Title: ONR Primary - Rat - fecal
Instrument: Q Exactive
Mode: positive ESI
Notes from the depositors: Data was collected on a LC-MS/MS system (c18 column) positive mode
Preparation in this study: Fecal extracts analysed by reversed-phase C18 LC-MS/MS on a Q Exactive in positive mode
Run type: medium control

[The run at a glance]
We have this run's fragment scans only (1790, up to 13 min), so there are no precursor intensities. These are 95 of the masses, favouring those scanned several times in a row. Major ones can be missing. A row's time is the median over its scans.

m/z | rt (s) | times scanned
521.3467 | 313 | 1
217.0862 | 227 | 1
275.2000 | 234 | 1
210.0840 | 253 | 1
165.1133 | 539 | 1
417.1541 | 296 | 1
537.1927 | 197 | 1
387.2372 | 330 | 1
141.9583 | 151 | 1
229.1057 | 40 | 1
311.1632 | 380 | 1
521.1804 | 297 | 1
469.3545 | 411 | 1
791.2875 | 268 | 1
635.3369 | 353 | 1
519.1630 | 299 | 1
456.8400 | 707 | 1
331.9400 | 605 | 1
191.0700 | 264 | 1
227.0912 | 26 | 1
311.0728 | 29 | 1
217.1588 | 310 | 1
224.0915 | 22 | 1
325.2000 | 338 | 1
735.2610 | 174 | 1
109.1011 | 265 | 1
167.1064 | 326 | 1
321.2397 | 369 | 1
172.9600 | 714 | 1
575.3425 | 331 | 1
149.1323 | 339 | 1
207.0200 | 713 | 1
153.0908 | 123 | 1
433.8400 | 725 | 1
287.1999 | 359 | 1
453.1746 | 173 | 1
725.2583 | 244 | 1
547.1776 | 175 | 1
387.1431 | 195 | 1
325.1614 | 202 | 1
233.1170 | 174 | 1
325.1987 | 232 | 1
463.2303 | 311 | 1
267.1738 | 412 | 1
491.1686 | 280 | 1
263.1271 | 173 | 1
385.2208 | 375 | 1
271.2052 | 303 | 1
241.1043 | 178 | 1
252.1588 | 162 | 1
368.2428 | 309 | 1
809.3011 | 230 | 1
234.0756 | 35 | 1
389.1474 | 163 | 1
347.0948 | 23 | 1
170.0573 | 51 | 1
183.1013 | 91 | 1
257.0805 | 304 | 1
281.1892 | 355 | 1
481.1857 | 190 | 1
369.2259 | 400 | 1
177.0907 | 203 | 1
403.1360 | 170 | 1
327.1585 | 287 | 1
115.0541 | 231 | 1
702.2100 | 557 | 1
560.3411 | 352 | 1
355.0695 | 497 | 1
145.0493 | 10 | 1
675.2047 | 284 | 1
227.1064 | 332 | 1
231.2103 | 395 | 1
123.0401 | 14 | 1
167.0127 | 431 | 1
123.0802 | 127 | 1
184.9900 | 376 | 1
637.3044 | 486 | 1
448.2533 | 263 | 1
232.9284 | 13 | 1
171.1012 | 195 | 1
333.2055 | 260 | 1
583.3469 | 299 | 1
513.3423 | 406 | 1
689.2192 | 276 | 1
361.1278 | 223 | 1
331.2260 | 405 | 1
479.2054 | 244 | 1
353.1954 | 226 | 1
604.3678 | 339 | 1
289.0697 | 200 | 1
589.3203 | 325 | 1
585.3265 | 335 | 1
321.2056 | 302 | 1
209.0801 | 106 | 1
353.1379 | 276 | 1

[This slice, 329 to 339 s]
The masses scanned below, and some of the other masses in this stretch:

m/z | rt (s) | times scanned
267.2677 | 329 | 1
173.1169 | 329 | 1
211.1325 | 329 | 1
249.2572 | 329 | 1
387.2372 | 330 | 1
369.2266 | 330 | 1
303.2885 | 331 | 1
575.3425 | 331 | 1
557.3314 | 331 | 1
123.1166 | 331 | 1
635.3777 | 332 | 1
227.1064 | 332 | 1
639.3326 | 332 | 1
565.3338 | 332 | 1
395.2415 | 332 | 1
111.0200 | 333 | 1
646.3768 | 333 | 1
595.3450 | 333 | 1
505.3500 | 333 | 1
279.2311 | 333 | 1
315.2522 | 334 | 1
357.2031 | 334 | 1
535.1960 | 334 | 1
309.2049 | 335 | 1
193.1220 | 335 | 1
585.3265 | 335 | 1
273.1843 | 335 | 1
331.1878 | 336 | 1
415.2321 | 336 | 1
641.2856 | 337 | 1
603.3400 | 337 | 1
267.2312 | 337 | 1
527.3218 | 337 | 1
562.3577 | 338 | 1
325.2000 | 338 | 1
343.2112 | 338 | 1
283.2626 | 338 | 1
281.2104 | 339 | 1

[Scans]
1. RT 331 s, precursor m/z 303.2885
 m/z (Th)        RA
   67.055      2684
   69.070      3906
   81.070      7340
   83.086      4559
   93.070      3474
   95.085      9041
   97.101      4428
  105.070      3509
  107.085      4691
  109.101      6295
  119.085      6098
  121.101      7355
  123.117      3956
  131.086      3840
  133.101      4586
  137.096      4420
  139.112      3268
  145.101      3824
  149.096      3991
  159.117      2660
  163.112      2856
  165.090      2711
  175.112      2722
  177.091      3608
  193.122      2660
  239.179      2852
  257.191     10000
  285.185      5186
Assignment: The ion is C18H39O3+. Another ion of the same compound would help confirm this.

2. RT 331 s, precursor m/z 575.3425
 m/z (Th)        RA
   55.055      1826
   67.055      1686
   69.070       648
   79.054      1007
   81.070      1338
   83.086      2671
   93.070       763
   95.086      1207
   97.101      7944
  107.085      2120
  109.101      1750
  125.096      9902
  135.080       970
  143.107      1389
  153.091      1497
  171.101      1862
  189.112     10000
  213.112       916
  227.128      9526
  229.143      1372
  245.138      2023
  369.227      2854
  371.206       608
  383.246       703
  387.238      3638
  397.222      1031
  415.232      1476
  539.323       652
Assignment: Best ion formula, uncertain: C29H51O11+.
Peak assignments: 539.323 C29H47O9+; 415.232 C21H35O8+; 397.222 C21H33O7+; 387.238 C20H35O7+; 371.206 C19H31O7+; 369.227 C20H33O6+; 245.138 C12H21O5+; 229.143 C12H21O4+; 227.128 C12H19O4+; 213.112 C11H17O4+; 189.112 C9H17O4+; 171.101 C9H15O3+; 153.091 C9H13O2+; 143.107 C8H15O2+; 135.080 C9H11O+; 125.096 C8H13O+; 109.101 C8H13+; 107.085 C8H11+; 97.101 C7H13+; 95.086 C7H11+; 93.070 C7H9+; 83.086 C6H11+; 81.070 C6H9+; 79.054 C6H7+; 69.070 C5H9+; 67.055 C5H7+; 55.055 C4H7+

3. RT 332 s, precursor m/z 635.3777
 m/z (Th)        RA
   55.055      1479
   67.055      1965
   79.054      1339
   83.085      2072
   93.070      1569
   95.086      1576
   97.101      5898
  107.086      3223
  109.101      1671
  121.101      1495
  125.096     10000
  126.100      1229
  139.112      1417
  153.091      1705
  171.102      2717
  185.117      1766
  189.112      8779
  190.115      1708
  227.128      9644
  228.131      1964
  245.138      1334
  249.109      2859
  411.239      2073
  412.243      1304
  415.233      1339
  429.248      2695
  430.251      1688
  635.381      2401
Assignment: Low-mass fragments fit 171.102 C9H15O3+, 139.112 C9H15O+, 125.096 C8H13O+, 121.101 C9H13+, 109.101 C8H13+, 107.086 C8H11+, 97.101 C7H13+, 95.086 C7H11+, 93.070 C7H9+, 83.085 C6H11+, 79.054 C6H7+, 67.055 C5H7+, 55.055 C4H7+. No confident formula. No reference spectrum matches.

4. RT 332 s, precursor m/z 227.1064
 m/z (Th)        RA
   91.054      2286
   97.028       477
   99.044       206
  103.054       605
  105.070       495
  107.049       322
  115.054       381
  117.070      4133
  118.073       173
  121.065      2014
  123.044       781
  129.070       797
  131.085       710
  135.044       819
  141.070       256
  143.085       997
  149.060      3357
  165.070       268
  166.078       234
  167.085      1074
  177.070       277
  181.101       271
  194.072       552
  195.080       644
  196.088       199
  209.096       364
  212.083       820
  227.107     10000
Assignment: [M+H]+ of C15H14O2; best candidate, uncertain: Pinosylvin methyl ether, COc1cc(O)cc(C=Cc2ccccc2)c1. Class: Stilbenes.
Chance of each structure for C15H14O2 [M+H]+: Pinosylvin methyl ether, COc1cc(O)cc(C=Cc2ccccc2)c1: 0.65; C=C1C(OC)=CC(=O)C1C=Cc1ccccc1: 0.04; 5-methoxy-2-[(E)-2-phenylethenyl]phenol, COc1ccc(C=Cc2ccccc2)c(O)c1: 0.03; something else: 0.28
Peak assignments: 227.107 precursor; 212.083 C14H12O2+•; 209.096 C15H13O+; 195.080 C14H11O+; 194.072 C14H10O+•; 181.101 C14H13+; 177.070 C14H9+; 167.085 C13H11+; 165.070 C13H9+; 149.060 C9H9O2+; 143.085 C11H11+; 141.070 C11H9+; 135.044 C8H7O2+; 131.085 C10H11+; 129.070 C10H9+; 123.044 C7H7O2+; 121.065 C8H9O+; 117.070 C9H9+; 115.054 C9H7+; 107.049 C7H7O+; 105.070 C8H9+; 103.054 C8H7+; 99.044 C5H7O2+; 97.028 C5H5O2+; 91.054 C7H7+

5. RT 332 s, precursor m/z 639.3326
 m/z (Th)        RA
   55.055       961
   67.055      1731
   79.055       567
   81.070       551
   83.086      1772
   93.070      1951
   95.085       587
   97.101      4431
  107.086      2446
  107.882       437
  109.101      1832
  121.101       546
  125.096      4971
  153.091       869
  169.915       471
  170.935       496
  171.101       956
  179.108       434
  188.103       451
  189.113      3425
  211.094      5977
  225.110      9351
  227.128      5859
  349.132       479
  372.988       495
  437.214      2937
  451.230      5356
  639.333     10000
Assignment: Best ion formula, uncertain: C31H52NaO12+.
Peak assignments: 639.333 precursor; 451.230 C22H36NaO8+; 437.214 C21H34NaO8+; 227.128 C12H19O4+; 225.110 C10H18NaO4+; 211.094 C9H16NaO4+; 189.113 C9H17O4+; 171.101 C9H15O3+; 153.091 C9H13O2+; 125.096 C8H13O+; 121.101 C9H13+; 109.101 C8H13+; 107.086 C8H11+; 97.101 C7H13+; 95.085 C7H11+; 93.070 C7H9+; 83.086 C6H11+; 81.070 C6H9+; 79.055 C6H7+; 67.055 C5H7+; 55.055 C4H7+

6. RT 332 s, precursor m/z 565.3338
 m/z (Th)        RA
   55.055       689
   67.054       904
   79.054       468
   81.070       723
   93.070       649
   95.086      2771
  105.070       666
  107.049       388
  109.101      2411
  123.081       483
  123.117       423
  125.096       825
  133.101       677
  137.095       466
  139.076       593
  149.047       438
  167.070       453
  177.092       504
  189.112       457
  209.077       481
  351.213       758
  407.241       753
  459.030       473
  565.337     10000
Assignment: Low-mass fragments fit 139.076 C8H11O2+, 133.101 C10H13+, 125.096 C8H13O+, 123.117 C9H15+, 123.081 C8H11O+, 109.101 C8H13+, 107.049 C7H7O+, 105.070 C8H9+, 95.086 C7H11+, 93.070 C7H9+, 81.070 C6H9+, 79.054 C6H7+, 67.054 C5H7+, 55.055 C4H7+. No confident formula. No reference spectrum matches.

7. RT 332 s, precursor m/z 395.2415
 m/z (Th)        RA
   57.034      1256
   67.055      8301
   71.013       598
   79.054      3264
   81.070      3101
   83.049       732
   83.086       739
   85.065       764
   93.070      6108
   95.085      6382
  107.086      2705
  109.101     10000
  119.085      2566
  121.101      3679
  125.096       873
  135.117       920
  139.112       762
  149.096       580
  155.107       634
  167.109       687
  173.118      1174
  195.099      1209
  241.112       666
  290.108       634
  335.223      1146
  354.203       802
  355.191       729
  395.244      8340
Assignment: Best ion formula, uncertain: C22H35O6+.
Peak assignments: 395.244 precursor; 173.118 C9H17O3+; 155.107 C9H15O2+; 149.096 C10H13O+; 139.112 C9H15O+; 135.117 C10H15+; 125.096 C8H13O+; 121.101 C9H13+; 119.085 C9H11+; 109.101 C8H13+; 107.086 C8H11+; 95.085 C7H11+; 93.070 C7H9+; 85.065 C5H9O+; 83.086 C6H11+; 83.049 C5H7O+; 81.070 C6H9+; 79.054 C6H7+; 71.013 C3H3O2+; 67.055 C5H7+; 57.034 C3H5O+

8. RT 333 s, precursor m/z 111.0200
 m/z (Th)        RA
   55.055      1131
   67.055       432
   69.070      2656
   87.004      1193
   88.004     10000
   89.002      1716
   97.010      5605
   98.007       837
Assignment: No confident formula. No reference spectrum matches.

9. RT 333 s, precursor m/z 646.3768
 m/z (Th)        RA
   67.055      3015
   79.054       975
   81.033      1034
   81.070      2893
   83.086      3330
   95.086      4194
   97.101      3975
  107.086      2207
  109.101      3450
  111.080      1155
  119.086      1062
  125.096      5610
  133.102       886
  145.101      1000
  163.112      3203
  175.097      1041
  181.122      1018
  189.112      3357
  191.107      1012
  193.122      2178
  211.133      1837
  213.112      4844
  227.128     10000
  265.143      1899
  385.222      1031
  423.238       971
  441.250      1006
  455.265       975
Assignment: Low-mass fragments fit 145.101 C11H13+, 133.102 C10H13+, 125.096 C8H13O+, 119.086 C9H11+, 111.080 C7H11O+, 109.101 C8H13+, 107.086 C8H11+, 97.101 C7H13+, 95.086 C7H11+, 83.086 C6H11+, 81.070 C6H9+, 81.033 C5H5O+, 79.054 C6H7+, 67.055 C5H7+. Formula candidates: C32H56NO12+ 0.17; C36H56NO7S+ 0.13; C30H57NNaO12+ 0.12. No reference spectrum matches.

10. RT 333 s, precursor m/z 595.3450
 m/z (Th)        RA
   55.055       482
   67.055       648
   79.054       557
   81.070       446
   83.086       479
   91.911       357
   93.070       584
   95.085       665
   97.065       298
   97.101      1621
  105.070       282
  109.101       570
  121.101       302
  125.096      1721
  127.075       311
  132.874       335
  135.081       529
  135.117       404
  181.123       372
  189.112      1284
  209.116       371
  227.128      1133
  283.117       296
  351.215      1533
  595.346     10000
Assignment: Low-mass fragments fit 135.117 C10H15+, 127.075 C7H11O2+, 125.096 C8H13O+, 121.101 C9H13+, 109.101 C8H13+, 105.070 C8H9+, 97.101 C7H13+, 97.065 C6H9O+, 95.085 C7H11+, 93.070 C7H9+, 83.086 C6H11+, 81.070 C6H9+, 79.054 C6H7+, 67.055 C5H7+, 55.055 C4H7+. Formula candidates: C30H52NaO10+ 0.09. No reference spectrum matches.

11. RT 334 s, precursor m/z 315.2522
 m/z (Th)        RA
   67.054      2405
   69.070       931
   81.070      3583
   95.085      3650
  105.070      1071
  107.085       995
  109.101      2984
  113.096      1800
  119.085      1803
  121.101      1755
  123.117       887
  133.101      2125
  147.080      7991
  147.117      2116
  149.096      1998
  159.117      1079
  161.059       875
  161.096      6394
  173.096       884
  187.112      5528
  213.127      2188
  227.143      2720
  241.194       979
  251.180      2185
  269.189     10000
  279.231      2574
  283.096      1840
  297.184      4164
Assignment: Best ion formula, uncertain: C18H35O4+. A better scan would help confirm this.
Peak assignments: 161.096 C11H13O+; 159.117 C12H15+; 149.096 C10H13O+; 147.117 C11H15+; 147.080 C10H11O+; 133.101 C10H13+; 123.117 C9H15+; 121.101 C9H13+; 119.085 C9H11+; 113.096 C7H13O+; 109.101 C8H13+; 107.085 C8H11+; 105.070 C8H9+; 95.085 C7H11+; 81.070 C6H9+; 69.070 C5H9+; 67.054 C5H7+

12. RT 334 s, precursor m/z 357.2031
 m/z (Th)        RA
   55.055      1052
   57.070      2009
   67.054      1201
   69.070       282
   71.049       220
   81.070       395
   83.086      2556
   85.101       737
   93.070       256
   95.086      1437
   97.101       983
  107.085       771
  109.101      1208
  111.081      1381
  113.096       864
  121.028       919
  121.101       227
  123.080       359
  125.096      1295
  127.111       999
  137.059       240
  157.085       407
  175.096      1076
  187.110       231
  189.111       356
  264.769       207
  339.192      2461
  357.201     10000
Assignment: Losses from the precursor: H2O to 339.192. Formula candidates: C15H34O7P+ 0.64; C20H30NaO4+ 0.24. If right, neutral C15H33O7P, [M+H]+. If C15H34O7P+: fragment formulas: 339.192 C15H32O6P+, 175.096 C8H15O4+, 157.085 C8H13O3+, 137.059 C8H9O2+, 127.111 C8H15O+, 125.096 C8H13O+, 123.080 C8H11O+, 121.101 C9H13+, 121.028 C7H5O2+, 113.096 C7H13O+, 111.081 C7H11O+, 109.101 C8H13+, 107.085 C8H11+, 97.101 C7H13+, 95.086 C7H11+, 93.070 C7H9+, 85.101 C6H13+, 83.086 C6H11+, 81.070 C6H9+, 71.049 C4H7O+, 69.070 C5H9+, 67.054 C5H7+, 57.070 C4H9+, 55.055 C4H7+. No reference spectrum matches.

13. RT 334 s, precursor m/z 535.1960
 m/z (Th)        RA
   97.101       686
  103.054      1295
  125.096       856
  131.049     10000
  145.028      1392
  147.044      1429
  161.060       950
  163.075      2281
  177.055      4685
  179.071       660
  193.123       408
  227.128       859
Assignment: Best ion formula, uncertain: C30H31O9+.
Peak assignments: 227.128 C12H19O4+; 193.123 C12H17O2+; 179.071 C10H11O3+; 177.055 C10H9O3+; 163.075 C10H11O2+; 161.060 C10H9O2+; 147.044 C9H7O2+; 145.028 C9H5O2+; 131.049 C9H7O+; 125.096 C8H13O+; 103.054 C8H7+; 97.101 C7H13+

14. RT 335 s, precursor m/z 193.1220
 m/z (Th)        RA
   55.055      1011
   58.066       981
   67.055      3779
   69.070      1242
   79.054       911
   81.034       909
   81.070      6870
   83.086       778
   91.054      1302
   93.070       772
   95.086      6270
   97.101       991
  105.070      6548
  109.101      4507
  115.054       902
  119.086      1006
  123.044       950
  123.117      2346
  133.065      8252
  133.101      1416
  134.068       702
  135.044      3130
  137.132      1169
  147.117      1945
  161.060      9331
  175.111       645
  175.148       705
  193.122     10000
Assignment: The ion is C12H17O2+.
Peak assignments: 193.122 precursor; 175.111 C12H15O+; 147.117 C11H15+; 137.132 C10H17+; 135.044 C8H7O2+; 133.101 C10H13+; 133.065 C9H9O+; 123.117 C9H15+; 123.044 C7H7O2+; 119.086 C9H11+; 115.054 C9H7+; 109.101 C8H13+; 105.070 C8H9+; 97.101 C7H13+; 95.086 C7H11+; 93.070 C7H9+; 91.054 C7H7+; 83.086 C6H11+; 81.070 C6H9+; 81.034 C5H5O+; 79.054 C6H7+; 69.070 C5H9+; 67.055 C5H7+; 55.055 C4H7+

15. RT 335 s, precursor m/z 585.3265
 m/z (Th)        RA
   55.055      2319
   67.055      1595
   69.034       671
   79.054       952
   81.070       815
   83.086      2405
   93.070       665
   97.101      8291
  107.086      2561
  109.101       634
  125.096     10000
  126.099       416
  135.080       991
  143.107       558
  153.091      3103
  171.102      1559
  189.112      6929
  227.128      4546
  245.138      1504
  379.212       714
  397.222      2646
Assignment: Best ion formula, uncertain: C30H49O11+.
Peak assignments: 397.222 C21H33O7+; 379.212 C21H31O6+; 245.138 C12H21O5+; 227.128 C12H19O4+; 189.112 C9H17O4+; 171.102 C9H15O3+; 153.091 C9H13O2+; 143.107 C8H15O2+; 135.080 C9H11O+; 125.096 C8H13O+; 109.101 C8H13+; 107.086 C8H11+; 97.101 C7H13+; 93.070 C7H9+; 83.086 C6H11+; 81.070 C6H9+; 79.054 C6H7+; 69.034 C4H5O+; 67.055 C5H7+; 55.055 C4H7+

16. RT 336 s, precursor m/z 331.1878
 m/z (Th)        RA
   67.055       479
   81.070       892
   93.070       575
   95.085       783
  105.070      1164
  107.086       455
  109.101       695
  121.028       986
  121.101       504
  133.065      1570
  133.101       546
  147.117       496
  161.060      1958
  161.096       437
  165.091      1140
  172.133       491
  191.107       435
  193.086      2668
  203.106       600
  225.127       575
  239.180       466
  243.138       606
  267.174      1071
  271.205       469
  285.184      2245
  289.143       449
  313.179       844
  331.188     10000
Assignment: The ion is C18H28NaO4+. Another ion of the same compound would help confirm this.
Peak assignments: 331.188 precursor; 243.138 C16H19O2+; 239.180 C18H23+; 225.127 C16H17O+; 203.106 C13H15O2+; 193.086 C11H13O3+; 191.107 C12H15O2+; 165.091 C10H13O2+; 161.096 C11H13O+; 161.060 C10H9O2+; 147.117 C11H15+; 133.101 C10H13+; 133.065 C9H9O+; 121.101 C9H13+; 121.028 C7H5O2+; 109.101 C8H13+; 107.086 C8H11+; 105.070 C8H9+; 95.085 C7H11+; 93.070 C7H9+; 81.070 C6H9+; 67.055 C5H7+

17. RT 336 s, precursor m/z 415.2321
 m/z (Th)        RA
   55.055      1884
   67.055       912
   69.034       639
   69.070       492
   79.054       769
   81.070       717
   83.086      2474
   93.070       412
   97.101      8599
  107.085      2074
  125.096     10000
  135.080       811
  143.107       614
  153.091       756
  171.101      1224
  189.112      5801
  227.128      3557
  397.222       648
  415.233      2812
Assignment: The ion is C21H35O8+.
Peak assignments: 415.233 precursor; 397.222 C21H33O7+; 227.128 C12H19O4+; 189.112 C9H17O4+; 171.101 C9H15O3+; 153.091 C9H13O2+; 143.107 C8H15O2+; 135.080 C9H11O+; 125.096 C8H13O+; 107.085 C8H11+; 97.101 C7H13+; 93.070 C7H9+; 83.086 C6H11+; 81.070 C6H9+; 79.054 C6H7+; 69.070 C5H9+; 69.034 C4H5O+; 67.055 C5H7+; 55.055 C4H7+

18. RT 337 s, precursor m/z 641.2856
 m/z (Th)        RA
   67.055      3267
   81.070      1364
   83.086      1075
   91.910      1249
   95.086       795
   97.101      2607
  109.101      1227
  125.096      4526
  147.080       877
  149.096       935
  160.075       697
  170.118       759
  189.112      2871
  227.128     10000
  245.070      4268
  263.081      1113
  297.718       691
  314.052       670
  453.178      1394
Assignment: Low-mass fragments fit 170.118 C9H16NO2+, 149.096 C10H13O+, 125.096 C8H13O+, 109.101 C8H13+, 97.101 C7H13+, 95.086 C7H11+, 83.086 C6H11+, 81.070 C6H9+, 67.055 C5H7+. No confident formula. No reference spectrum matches.

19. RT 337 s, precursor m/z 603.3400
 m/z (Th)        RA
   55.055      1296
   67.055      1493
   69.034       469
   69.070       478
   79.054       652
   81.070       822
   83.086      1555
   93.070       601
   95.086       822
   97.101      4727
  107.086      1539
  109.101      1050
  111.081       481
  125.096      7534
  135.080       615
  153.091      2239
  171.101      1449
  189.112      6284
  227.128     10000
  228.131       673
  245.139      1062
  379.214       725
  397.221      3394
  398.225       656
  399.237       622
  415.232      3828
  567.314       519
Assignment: Low-mass fragments fit 135.080 C9H11O+, 125.096 C8H13O+, 109.101 C8H13+, 107.086 C8H11+, 97.101 C7H13+, 95.086 C7H11+, 93.070 C7H9+, 83.086 C6H11+, 81.070 C6H9+, 79.054 C6H7+, 67.055 C5H7+, 55.055 C4H7+. No confident formula. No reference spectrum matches.

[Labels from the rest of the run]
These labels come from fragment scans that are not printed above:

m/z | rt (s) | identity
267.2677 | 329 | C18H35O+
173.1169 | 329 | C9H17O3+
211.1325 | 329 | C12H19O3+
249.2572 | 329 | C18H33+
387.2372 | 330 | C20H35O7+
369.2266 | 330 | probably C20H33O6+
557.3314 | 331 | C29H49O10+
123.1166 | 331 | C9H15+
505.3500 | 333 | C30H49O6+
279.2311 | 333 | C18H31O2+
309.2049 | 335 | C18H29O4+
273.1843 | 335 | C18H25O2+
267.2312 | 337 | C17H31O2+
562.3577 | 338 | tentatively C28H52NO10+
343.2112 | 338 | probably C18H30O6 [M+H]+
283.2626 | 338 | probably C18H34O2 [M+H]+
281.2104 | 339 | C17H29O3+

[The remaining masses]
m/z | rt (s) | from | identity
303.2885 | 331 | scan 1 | probably C18H39O3+
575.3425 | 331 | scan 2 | tentatively C29H51O11+
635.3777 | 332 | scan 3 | not assigned
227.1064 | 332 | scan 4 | tentatively Pinosylvin methyl ether, C15H14O2 [M+H]+
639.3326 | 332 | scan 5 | tentatively C31H52NaO12+
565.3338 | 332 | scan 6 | not assigned
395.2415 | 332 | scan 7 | tentatively C22H35O6+
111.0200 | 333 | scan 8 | not assigned
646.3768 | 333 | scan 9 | not assigned
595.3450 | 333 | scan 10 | not assigned
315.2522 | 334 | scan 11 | tentatively C18H35O4+
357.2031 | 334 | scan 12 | not assigned
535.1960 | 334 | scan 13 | tentatively C30H31O9+
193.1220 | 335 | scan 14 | C12H17O2+
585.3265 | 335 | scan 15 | tentatively C30H49O11+
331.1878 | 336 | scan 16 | probably C18H28NaO4+
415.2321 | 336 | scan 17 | C21H35O8+
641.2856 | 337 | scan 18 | not assigned
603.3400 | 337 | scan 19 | not assigned
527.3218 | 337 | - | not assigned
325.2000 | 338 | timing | probably [M+H-H2O]+ of the molecule that gives 343.2112 (C18H30O6)

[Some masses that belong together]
- At 338 s, 2 masses probably come from one molecule, C18H30O6: 343.2112 [M+H]+ and 325.2000 [M+H-H2O]+.